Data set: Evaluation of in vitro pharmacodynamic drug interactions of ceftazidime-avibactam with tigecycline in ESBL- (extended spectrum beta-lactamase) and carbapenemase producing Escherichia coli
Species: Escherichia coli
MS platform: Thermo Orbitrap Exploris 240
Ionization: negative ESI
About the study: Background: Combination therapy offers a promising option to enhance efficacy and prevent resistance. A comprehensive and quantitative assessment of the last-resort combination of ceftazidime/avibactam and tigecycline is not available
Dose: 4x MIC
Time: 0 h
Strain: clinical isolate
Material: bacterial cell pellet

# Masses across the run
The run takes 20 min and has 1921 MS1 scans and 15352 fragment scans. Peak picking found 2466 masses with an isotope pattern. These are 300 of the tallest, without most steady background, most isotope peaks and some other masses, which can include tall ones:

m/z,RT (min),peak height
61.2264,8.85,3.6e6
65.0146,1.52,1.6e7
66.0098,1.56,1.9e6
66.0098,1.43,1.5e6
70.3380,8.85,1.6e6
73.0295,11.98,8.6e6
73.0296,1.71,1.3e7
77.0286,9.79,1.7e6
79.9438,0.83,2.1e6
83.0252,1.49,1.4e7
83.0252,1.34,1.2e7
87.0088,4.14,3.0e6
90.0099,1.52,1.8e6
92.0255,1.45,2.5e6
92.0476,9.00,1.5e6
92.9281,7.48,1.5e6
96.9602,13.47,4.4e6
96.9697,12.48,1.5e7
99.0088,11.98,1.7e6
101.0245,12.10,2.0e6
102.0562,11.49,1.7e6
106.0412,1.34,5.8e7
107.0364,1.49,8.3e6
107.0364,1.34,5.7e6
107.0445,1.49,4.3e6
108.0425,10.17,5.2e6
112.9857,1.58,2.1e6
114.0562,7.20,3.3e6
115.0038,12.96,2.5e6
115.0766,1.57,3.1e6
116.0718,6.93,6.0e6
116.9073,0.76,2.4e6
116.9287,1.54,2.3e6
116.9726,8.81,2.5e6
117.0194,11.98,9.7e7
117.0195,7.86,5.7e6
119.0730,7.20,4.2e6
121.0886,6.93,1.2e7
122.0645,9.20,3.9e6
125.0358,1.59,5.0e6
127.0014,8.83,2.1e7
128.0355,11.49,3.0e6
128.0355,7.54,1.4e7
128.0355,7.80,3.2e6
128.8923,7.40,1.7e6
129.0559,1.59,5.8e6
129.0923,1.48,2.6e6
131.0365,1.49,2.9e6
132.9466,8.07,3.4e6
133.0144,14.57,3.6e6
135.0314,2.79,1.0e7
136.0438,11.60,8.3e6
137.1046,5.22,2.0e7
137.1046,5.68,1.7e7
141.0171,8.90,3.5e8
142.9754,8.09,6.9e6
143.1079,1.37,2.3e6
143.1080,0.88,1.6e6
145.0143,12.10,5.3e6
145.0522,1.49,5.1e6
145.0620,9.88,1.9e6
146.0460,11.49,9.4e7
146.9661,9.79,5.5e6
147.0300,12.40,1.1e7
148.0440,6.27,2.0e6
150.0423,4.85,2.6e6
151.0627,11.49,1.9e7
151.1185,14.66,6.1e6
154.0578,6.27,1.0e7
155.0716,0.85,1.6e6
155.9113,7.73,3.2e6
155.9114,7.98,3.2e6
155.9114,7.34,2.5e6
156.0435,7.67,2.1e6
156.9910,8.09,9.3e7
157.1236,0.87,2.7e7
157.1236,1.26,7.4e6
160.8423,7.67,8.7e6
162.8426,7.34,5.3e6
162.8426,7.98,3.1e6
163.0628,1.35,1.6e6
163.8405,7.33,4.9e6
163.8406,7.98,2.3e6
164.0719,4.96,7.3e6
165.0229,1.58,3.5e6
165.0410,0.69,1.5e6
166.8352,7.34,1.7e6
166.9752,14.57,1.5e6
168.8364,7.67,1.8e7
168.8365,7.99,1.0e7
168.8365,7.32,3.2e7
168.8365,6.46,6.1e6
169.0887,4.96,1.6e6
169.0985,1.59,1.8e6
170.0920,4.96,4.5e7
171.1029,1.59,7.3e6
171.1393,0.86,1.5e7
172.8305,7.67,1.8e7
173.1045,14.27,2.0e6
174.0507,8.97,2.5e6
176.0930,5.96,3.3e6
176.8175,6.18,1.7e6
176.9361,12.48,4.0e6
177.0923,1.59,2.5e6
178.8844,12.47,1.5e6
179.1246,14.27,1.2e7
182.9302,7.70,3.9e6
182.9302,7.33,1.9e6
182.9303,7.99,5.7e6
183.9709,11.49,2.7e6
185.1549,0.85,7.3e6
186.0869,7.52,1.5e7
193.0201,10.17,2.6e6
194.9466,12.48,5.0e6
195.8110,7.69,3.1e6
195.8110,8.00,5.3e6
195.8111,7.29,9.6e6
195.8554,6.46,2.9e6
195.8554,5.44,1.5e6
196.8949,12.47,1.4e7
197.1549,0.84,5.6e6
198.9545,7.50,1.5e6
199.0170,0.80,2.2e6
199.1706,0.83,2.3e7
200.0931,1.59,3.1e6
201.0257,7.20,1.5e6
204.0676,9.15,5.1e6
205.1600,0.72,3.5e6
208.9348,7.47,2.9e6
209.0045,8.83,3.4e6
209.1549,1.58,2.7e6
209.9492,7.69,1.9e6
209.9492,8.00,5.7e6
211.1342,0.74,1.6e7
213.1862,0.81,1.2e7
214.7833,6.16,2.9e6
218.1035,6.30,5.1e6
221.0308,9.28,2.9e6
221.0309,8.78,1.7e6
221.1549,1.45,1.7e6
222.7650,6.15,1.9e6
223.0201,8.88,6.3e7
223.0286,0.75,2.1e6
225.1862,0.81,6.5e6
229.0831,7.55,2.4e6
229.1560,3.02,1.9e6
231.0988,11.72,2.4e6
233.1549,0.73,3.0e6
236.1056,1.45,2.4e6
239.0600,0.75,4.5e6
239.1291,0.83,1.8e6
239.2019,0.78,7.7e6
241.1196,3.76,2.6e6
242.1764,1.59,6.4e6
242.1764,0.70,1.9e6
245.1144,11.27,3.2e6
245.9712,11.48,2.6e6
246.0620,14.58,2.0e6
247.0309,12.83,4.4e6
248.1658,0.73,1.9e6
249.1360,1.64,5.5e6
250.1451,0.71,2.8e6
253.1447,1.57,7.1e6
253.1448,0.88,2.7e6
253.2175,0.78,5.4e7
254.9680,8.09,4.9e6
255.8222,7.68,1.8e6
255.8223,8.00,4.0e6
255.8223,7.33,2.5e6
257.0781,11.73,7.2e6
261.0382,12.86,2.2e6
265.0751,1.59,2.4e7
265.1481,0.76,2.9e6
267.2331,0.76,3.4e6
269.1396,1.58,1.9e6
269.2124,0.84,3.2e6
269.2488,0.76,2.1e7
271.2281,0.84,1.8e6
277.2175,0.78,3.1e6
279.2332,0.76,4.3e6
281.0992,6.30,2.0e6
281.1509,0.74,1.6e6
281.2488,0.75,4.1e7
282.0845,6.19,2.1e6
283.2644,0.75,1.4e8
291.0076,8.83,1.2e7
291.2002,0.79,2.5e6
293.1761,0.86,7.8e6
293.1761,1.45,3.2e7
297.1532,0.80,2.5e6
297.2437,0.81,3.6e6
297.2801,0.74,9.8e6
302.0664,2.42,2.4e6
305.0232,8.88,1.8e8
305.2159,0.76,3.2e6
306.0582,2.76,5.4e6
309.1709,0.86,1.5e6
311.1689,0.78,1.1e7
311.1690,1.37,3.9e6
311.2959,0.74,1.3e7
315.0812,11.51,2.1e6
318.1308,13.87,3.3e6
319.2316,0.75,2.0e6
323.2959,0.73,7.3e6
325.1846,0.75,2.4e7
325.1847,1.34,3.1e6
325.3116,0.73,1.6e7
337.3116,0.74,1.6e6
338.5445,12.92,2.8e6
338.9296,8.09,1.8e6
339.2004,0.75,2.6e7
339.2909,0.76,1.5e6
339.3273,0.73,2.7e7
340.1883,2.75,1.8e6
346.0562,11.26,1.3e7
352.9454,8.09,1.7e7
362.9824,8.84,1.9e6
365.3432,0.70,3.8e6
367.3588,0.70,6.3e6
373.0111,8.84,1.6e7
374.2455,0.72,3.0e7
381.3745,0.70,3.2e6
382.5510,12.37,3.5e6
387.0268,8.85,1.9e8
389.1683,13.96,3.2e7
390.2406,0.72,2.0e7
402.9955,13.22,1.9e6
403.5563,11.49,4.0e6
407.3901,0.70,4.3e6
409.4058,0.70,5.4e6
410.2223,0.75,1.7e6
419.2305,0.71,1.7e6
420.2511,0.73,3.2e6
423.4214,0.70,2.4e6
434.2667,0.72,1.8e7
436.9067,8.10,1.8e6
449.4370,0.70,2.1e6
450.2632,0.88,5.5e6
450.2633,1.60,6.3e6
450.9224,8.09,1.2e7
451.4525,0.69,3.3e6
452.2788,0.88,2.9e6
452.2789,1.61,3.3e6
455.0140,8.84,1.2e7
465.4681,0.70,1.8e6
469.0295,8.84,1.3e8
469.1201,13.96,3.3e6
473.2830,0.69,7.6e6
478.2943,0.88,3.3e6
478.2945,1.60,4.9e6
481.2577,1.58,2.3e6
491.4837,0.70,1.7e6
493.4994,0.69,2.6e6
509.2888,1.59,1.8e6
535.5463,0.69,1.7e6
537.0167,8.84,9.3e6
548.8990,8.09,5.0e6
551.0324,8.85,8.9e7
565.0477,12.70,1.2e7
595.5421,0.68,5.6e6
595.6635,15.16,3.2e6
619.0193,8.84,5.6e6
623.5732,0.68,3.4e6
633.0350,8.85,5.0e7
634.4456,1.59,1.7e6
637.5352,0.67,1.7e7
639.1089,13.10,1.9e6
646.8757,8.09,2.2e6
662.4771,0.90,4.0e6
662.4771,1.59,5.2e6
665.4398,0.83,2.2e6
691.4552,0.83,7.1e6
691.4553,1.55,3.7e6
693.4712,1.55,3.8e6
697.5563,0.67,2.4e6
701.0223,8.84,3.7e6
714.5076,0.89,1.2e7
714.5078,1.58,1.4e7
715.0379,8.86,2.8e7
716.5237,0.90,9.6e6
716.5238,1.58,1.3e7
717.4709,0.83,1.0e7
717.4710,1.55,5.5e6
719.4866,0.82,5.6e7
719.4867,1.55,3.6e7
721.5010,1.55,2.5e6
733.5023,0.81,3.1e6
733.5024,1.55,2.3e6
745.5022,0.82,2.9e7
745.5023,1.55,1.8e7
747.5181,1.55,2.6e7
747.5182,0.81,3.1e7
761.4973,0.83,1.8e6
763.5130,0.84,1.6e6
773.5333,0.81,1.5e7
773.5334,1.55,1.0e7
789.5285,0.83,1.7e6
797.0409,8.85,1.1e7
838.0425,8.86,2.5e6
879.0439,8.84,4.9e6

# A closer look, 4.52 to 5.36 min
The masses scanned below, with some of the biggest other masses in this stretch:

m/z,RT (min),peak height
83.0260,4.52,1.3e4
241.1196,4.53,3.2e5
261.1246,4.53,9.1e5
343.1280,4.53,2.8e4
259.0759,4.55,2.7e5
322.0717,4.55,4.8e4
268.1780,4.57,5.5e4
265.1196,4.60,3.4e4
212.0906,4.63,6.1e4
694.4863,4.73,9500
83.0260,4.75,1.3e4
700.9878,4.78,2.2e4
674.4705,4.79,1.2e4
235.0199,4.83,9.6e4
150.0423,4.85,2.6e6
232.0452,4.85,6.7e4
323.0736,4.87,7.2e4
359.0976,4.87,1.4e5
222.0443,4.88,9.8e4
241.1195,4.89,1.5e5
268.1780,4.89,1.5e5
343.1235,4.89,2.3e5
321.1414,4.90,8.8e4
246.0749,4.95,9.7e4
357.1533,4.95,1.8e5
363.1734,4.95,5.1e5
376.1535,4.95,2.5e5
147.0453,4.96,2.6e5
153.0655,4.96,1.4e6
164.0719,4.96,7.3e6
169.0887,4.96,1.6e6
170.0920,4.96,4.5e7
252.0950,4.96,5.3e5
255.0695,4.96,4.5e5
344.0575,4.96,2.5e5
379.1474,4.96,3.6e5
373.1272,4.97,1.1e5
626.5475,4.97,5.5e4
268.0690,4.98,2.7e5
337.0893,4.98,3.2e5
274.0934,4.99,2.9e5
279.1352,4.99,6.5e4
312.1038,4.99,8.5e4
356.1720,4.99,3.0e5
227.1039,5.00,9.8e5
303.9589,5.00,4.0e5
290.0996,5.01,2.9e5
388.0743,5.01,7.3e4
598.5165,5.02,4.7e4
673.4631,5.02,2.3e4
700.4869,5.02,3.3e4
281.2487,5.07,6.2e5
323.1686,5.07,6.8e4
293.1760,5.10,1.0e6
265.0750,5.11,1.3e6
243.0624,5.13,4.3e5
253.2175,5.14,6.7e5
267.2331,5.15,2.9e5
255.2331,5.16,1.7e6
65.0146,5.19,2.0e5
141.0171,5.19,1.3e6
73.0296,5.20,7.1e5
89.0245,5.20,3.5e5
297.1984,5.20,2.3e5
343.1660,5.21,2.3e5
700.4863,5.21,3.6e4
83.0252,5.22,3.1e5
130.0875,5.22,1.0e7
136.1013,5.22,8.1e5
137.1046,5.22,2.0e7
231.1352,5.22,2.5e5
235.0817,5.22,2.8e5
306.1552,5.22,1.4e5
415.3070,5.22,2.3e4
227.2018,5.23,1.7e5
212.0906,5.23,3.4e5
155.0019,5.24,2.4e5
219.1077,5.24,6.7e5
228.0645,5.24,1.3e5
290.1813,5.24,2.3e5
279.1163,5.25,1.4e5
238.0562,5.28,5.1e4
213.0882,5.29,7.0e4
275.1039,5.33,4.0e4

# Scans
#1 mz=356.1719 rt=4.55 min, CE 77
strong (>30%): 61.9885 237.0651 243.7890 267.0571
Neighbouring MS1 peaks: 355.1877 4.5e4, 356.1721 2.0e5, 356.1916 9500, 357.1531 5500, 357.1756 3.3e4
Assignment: Ion formula probably C17H26NO7-.
Fragment ions:
237.0651: C11H11NO5-•

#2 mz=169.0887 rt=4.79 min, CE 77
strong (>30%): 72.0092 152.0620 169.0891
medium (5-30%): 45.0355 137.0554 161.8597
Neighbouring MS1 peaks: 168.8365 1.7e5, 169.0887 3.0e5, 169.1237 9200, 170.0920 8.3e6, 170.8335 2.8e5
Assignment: Neutral losses: NH3 to 152.0620.

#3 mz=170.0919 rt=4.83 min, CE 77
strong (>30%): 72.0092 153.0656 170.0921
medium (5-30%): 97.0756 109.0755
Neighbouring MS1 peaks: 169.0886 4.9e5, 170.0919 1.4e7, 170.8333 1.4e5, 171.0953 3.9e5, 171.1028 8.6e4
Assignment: Neutral losses: NH3 to 153.0656.

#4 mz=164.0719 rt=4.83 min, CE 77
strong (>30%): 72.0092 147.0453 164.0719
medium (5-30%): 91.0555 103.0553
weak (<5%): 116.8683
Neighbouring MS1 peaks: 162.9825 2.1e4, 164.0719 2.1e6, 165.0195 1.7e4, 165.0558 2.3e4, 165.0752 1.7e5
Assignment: Phenylalanine, NC(Cc1ccccc1)C(=O)O; C9H11NO2, [M-H]-. No standard was run. Likely class: Carboxylic acids and derivatives.
Fragment ions:
72.0092: C2H2NO2-
91.0555: C7H7- (*Cc1ccccc1)
103.0553: C8H7-
147.0453: C9H7O2-
164.0719: C9H10NO2- (precursor)
Ranked candidates for C9H11NO2 [M-H]-:
Phenylalanine, NC(Cc1ccccc1)C(=O)O (97%)
not listed (3%)

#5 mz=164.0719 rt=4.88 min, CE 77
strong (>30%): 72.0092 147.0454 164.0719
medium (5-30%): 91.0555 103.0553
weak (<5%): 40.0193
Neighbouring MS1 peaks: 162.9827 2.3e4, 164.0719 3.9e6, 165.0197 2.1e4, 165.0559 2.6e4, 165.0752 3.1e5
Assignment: Phenylalanine, NC(Cc1ccccc1)C(=O)O; C9H11NO2, [M-H]-. No standard was run.
Fragment ions:
72.0092: C2H2NO2-
91.0555: C7H7- (*Cc1ccccc1)
103.0553: C8H7-
147.0454: C9H7O2-
164.0719: C9H10NO2- (precursor)
Ranked candidates for C9H11NO2 [M-H]-:
Phenylalanine, NC(Cc1ccccc1)C(=O)O (97%)
not listed (3%)

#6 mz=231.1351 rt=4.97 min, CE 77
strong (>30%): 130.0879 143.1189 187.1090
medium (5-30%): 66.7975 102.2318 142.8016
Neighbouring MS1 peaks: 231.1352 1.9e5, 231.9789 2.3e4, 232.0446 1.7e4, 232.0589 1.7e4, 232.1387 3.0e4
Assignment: Ion C10H19N2O4-, likely [M-H]- of C10H20N2O4; structure open.
Fragment ions:
130.0879: C6H12NO2-
143.1189: C7H15N2O-
187.1090: C8H15N2O3-

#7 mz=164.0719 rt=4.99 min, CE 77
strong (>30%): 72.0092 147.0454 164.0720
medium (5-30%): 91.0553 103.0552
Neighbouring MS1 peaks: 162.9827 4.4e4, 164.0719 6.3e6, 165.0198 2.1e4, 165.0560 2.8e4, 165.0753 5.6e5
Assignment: Phenylalanine, NC(Cc1ccccc1)C(=O)O; C9H11NO2, [M-H]-. No standard was run.
Fragment ions:
72.0092: C2H2NO2-
91.0553: C7H7- (*Cc1ccccc1)
103.0552: C8H7-
147.0454: C9H7O2-
164.0720: C9H10NO2- (precursor)
Ranked candidates for C9H11NO2 [M-H]-:
Phenylalanine, NC(Cc1ccccc1)C(=O)O (97%)
not listed (3%)

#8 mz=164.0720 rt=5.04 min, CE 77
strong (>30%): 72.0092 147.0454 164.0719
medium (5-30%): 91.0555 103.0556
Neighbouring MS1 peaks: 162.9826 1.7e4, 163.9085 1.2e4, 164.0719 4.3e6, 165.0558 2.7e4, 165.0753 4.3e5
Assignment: Phenylalanine, NC(Cc1ccccc1)C(=O)O; C9H11NO2, [M-H]-. No standard was run. Likely class: Carboxylic acids and derivatives.
Fragment ions:
72.0092: C2H2NO2-
91.0555: C7H7- (*Cc1ccccc1)
103.0556: C8H7-
147.0454: C9H7O2-
164.0719: C9H10NO2- (precursor)
Ranked candidates for C9H11NO2 [M-H]-:
Phenylalanine, NC(Cc1ccccc1)C(=O)O (97%)
not listed (3%)

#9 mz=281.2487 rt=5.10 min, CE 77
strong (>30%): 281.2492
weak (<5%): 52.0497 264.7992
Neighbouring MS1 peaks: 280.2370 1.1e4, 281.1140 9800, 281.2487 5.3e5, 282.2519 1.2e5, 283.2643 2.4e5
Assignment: Composition C18H33O2-; not identified further. This scan alone may not settle the call.

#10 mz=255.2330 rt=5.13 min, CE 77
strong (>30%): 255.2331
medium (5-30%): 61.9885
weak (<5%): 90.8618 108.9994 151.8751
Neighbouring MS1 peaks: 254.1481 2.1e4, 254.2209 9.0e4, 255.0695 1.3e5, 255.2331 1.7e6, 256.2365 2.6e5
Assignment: Composition C16H31O2-; not identified further.

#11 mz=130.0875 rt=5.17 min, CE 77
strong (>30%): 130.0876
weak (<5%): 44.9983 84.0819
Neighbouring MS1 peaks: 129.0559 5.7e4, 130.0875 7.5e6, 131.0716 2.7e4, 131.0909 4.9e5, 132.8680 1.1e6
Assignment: Composition C6H12NO2-; not identified further. Likely class: Carboxylic acids and derivatives. This scan alone may not settle the call.
Fragment ions:
44.9983: CHO2-
84.0819: C5H10N-
130.0876: C6H12NO2- (precursor)

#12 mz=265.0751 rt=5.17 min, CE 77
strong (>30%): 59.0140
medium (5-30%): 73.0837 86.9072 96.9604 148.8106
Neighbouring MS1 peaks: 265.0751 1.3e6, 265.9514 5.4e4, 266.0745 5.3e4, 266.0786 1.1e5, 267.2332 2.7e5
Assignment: Ion C10H17O6S-, likely [M-H]- of C10H18O6S; structure open.
Fragment ions:
59.0140: C2H3O2-
96.9604: HO4S-

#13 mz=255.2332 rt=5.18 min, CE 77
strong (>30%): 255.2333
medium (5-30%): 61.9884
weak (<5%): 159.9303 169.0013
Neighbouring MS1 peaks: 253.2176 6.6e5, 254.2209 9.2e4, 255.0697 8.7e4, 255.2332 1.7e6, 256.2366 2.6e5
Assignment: Composition C16H31O2-; not identified further.

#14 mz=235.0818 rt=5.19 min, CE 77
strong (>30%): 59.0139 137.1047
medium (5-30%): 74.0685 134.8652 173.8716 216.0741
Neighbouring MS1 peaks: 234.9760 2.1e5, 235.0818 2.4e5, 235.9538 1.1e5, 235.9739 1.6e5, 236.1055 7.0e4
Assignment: Neutral losses: H3PO4 to 137.1047. The spectrum may be mixed.

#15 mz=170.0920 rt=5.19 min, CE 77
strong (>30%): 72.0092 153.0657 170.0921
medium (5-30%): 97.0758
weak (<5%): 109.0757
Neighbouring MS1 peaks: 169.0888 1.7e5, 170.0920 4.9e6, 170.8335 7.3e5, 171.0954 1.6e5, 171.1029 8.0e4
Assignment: Neutral losses: NH3 to 153.0657.

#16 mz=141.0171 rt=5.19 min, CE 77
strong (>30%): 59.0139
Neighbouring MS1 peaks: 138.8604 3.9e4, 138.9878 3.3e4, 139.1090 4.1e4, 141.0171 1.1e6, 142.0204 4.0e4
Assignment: Ion formula probably C4H6NaO4-. This ion alone may not settle the call.
Fragment ions:
59.0139: C2H3O2-

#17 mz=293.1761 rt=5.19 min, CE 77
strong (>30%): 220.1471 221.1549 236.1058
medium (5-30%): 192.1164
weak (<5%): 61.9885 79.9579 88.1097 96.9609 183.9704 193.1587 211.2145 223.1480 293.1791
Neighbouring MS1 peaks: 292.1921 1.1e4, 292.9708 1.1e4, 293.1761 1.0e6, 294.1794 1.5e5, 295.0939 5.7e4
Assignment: Candidate ion formulas, none certain: C17H25O4- 0.92. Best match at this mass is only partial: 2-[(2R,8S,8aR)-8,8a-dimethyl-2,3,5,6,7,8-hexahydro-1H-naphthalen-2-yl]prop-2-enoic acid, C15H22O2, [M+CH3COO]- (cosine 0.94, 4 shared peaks).

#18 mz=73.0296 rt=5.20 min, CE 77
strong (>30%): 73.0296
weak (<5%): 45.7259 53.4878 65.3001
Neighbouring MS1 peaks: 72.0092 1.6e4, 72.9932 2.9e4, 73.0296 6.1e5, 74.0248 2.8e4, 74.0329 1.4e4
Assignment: Composition C3H5O2-; not identified further. This scan alone may not settle the call.

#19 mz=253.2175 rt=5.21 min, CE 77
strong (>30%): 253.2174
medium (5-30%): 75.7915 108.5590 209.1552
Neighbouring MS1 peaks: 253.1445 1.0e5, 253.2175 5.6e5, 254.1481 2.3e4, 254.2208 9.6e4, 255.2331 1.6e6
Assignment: Ion C16H29O2-, likely [M-H]- of C16H30O2; structure open. This scan alone may not settle the call.
Fragment ions:
209.1552: C13H21O2-
253.2174: C16H29O2- (precursor)

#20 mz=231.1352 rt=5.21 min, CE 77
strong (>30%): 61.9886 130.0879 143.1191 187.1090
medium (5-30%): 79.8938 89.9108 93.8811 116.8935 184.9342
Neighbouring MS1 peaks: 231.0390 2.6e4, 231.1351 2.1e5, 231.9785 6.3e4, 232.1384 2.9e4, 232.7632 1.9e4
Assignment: Composition C10H19N2O4-; not identified further.
Fragment ions:
130.0879: C6H12NO2-
143.1191: C7H15N2O-
187.1090: C8H15N2O3-

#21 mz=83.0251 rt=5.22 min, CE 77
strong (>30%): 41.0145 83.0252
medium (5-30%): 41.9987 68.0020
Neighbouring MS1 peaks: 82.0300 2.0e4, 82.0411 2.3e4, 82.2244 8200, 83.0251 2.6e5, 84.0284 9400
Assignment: Ion C3H3N2O-, likely [M-H]- of C3H4N2O; structure open.
Fragment ions:
41.9987: CNO-
68.0020: C2N2O-•
83.0252: C3H3N2O- (precursor)
Ranked candidates for C3H4N2O [M-H]-:
N-cyanoacetamide, CC(=O)NC#N (30%)
not listed (70%)

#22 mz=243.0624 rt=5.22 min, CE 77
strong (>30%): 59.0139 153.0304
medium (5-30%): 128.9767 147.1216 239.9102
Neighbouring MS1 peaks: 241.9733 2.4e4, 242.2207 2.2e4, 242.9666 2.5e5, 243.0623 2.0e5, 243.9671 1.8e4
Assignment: Ion formula probably C9H11N2O6-. The spectrum may be mixed.
Fragment ions:
59.0139: C2H3O2-
153.0304: C6H5N2O3-
Ranked candidates for C9H12N2O6 [M-H]-:
O=C1CCN(C2OC(CO)C(O)C2=O)C(=O)N1 (in silico) (7%)
5-(3,4,5-trihydroxyoxan-2-yl)-1H-pyrimidine-2,4-dione, O=c1[nH]cc(C2OCC(O)C(O)C2O)c(=O)[nH]1 (6%)
not listed (87%)

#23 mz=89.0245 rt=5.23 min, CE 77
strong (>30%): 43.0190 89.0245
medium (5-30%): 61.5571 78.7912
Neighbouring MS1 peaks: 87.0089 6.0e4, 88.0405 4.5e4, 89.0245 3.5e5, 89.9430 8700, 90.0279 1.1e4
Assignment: Composition C3H5O3-; not identified further. This scan alone may not settle the call.
Fragment ions:
43.0190: C2H3O-
89.0245: C3H5O3- (precursor)

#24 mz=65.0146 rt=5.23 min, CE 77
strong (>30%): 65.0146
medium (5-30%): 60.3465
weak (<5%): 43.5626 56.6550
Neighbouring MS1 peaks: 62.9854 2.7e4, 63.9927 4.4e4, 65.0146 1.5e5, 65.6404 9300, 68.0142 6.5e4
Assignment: Ion formula probably C3HN2-. This scan alone may not settle the call.

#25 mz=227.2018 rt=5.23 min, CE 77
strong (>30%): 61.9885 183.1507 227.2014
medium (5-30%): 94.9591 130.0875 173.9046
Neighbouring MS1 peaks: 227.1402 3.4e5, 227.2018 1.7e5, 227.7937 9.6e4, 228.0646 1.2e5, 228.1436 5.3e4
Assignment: Composition C14H27O2-; not identified further. The spectrum may be mixed.

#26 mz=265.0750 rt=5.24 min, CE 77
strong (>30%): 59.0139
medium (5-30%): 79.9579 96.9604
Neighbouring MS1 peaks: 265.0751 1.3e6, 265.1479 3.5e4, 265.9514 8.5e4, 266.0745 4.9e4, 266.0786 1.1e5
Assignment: Ion C10H17O6S-, likely [M-H]- of C10H18O6S; structure open. This scan alone may not settle the call.
Fragment ions:
59.0139: C2H3O2-
96.9604: HO4S-

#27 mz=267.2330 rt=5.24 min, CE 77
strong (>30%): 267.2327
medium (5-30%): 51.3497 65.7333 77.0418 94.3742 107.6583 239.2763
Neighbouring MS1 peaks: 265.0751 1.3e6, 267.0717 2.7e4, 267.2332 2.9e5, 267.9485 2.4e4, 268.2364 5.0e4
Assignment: Ion formula probably C17H31O2-. This scan alone may not settle the call.

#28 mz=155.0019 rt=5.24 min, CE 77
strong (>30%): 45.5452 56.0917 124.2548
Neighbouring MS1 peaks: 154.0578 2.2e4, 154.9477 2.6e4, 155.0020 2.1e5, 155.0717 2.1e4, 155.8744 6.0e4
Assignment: Ion formula probably C3H7O5S-. This ion alone may not settle the call.

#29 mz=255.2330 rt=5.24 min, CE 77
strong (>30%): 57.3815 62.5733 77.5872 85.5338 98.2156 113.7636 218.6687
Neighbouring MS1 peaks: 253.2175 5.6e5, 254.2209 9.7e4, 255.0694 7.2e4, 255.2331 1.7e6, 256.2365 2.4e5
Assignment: Composition C16H31O2-; not identified further. This scan alone may not settle the call. Much of the strong signal is not assigned to this ion.

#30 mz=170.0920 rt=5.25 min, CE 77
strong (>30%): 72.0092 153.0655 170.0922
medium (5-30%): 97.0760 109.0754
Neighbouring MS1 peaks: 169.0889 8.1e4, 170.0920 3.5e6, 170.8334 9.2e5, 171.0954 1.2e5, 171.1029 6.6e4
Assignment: Neutral losses: NH3 to 153.0655.

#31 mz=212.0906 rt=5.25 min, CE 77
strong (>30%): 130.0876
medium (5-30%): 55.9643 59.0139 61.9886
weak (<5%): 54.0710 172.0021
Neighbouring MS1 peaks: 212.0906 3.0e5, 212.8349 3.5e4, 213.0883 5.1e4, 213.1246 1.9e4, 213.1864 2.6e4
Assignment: Not annotated.

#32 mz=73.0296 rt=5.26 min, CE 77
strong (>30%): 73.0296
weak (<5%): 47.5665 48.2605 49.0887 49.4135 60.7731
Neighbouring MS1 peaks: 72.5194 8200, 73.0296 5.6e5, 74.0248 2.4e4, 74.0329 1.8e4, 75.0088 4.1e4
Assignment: Composition C3H5O2-; not identified further. This scan alone may not settle the call.

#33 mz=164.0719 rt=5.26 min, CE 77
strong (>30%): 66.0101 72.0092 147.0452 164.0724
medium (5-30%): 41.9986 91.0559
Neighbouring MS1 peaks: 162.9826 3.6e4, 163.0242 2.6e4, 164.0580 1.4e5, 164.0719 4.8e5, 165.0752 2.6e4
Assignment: Tentatively Phenylalanine, NC(Cc1ccccc1)C(=O)O or a related isomer (C9H11NO2, [M-H]-).
Fragment ions:
41.9986: CNO-
72.0092: C2H2NO2-
91.0559: C7H7-
147.0452: C9H7O2-
164.0724: C9H10NO2- (precursor)
Ranked candidates for C9H11NO2 [M-H]-:
Phenylalanine, NC(Cc1ccccc1)C(=O)O (41%)
not listed (59%)

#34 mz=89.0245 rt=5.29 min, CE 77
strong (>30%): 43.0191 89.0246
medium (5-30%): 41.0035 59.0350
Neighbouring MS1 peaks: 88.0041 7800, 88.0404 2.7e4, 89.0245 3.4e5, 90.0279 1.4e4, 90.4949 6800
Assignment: Composition C3H5O3-; not identified further.
Fragment ions:
41.0035: C2HO-
43.0191: C2H3O-
89.0246: C3H5O3- (precursor)

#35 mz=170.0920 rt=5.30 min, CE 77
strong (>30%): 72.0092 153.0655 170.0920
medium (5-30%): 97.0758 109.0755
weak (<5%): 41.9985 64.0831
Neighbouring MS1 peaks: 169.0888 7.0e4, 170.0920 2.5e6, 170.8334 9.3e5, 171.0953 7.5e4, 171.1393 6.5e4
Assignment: Neutral losses: NH3 to 153.0655.

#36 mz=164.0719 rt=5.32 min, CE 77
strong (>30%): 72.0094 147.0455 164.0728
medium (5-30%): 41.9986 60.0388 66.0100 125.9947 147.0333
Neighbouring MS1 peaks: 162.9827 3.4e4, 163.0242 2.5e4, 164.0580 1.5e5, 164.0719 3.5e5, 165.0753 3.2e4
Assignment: Phenylalanine, NC(Cc1ccccc1)C(=O)O; C9H11NO2, [M-H]-. No standard was run.
Fragment ions:
41.9986: CNO-
72.0094: C2H2NO2-
147.0455: C9H7O2-
164.0728: C9H10NO2- (precursor)
Ranked candidates for C9H11NO2 [M-H]-:
Phenylalanine, NC(Cc1ccccc1)C(=O)O (95%)
not listed (5%)

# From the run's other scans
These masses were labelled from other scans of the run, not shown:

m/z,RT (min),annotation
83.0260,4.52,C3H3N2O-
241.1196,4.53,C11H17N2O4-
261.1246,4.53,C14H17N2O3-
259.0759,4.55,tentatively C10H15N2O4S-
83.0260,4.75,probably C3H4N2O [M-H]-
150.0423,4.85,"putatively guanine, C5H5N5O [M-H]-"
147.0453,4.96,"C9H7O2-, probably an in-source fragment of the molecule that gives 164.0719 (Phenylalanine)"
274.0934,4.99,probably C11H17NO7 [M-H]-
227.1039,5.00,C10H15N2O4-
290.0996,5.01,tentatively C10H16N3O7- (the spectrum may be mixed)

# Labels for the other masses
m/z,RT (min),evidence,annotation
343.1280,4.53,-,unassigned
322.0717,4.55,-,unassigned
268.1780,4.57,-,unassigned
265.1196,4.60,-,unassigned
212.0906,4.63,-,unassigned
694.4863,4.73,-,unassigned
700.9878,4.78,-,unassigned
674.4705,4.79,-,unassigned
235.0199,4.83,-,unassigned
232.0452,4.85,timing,probably [M-H+CH3COONa]- of the molecule that gives 150.0423 (putatively guanine)
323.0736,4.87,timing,probably [2M+Na-2H]- of the molecule that gives 150.0423 (putatively guanine)
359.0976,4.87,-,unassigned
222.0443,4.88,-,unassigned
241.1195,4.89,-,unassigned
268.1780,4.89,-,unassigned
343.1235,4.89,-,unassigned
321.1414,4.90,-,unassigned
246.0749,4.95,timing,probably [M-H+CH3COONa]- of the molecule that gives 164.0719 (Phenylalanine)
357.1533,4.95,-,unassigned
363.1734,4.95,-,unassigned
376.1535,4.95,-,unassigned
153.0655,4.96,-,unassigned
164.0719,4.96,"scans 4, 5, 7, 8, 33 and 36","Phenylalanine, C9H11NO2 [M-H]-"
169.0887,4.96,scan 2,unassigned
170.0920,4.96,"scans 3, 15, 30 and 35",unassigned
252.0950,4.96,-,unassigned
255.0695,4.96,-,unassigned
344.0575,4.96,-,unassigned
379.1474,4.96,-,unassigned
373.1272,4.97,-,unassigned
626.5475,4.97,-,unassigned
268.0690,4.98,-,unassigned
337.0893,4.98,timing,probably [M+NO3]- of the molecule that gives 274.0934 (C11H17NO7)
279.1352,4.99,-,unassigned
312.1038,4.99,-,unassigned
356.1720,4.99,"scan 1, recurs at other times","tentatively C17H26NO7- (perhaps background, or a peak's tail)"
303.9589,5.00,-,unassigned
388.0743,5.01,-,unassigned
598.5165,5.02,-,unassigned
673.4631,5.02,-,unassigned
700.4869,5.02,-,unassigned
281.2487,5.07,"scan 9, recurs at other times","probably C18H33O2- (perhaps background, or a peak's tail)"
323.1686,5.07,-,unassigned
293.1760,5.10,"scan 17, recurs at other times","unassigned (perhaps background, or a peak's tail)"
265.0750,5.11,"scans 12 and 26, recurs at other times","probably C10H18O6S [M-H]- (perhaps background, or a peak's tail)"
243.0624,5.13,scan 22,tentatively C9H11N2O6- (the spectrum may be mixed)
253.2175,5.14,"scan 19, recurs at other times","probably C16H30O2 [M-H]- (perhaps background, or a peak's tail)"
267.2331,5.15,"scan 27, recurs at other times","tentatively C17H31O2- (perhaps background, or a peak's tail)"
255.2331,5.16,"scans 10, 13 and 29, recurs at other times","probably C16H31O2- (perhaps background, or a peak's tail)"
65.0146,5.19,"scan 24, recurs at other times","tentatively C3HN2- (perhaps background, or a peak's tail)"
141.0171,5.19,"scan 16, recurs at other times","tentatively C4H6NaO4- (perhaps background, or a peak's tail)"
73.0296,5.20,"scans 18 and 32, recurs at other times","probably C3H5O2- (perhaps background, or a peak's tail)"
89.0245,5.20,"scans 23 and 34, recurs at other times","probably C3H5O3- (perhaps background, or a peak's tail)"
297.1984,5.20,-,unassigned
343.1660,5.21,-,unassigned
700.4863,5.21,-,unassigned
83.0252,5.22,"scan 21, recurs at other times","probably C3H4N2O [M-H]- (perhaps background, or a peak's tail)"
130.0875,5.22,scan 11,probably C6H12NO2-
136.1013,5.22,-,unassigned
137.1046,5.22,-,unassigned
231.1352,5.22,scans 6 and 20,probably C10H20N2O4 [M-H]-
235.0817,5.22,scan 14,unassigned
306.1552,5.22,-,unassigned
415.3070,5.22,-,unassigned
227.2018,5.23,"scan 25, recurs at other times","probably C14H27O2- (the spectrum may be mixed) (perhaps background, or a peak's tail)"
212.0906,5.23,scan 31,unassigned
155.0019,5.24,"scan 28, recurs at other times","tentatively C3H7O5S- (perhaps background, or a peak's tail)"
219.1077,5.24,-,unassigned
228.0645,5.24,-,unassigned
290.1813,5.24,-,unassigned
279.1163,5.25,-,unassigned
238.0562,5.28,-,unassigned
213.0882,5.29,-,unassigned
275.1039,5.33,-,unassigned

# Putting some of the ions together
- At 4.85 min, 3 masses probably come from one molecule, putatively guanine (C5H5N5O): 150.0423 [M-H]-, 232.0452 [M-H+CH3COONa]- and 323.0736 [2M+Na-2H]-.
- At 4.96 min, 3 masses probably come from one molecule, Phenylalanine (C9H11NO2): 164.0719 [M-H]-, 246.0749 [M-H+CH3COONa]- and 147.0453 fragment.
- At 4.99 min, 2 masses probably come from one molecule, C11H17NO7: 274.0934 [M-H]- and 337.0893 [M+NO3]-.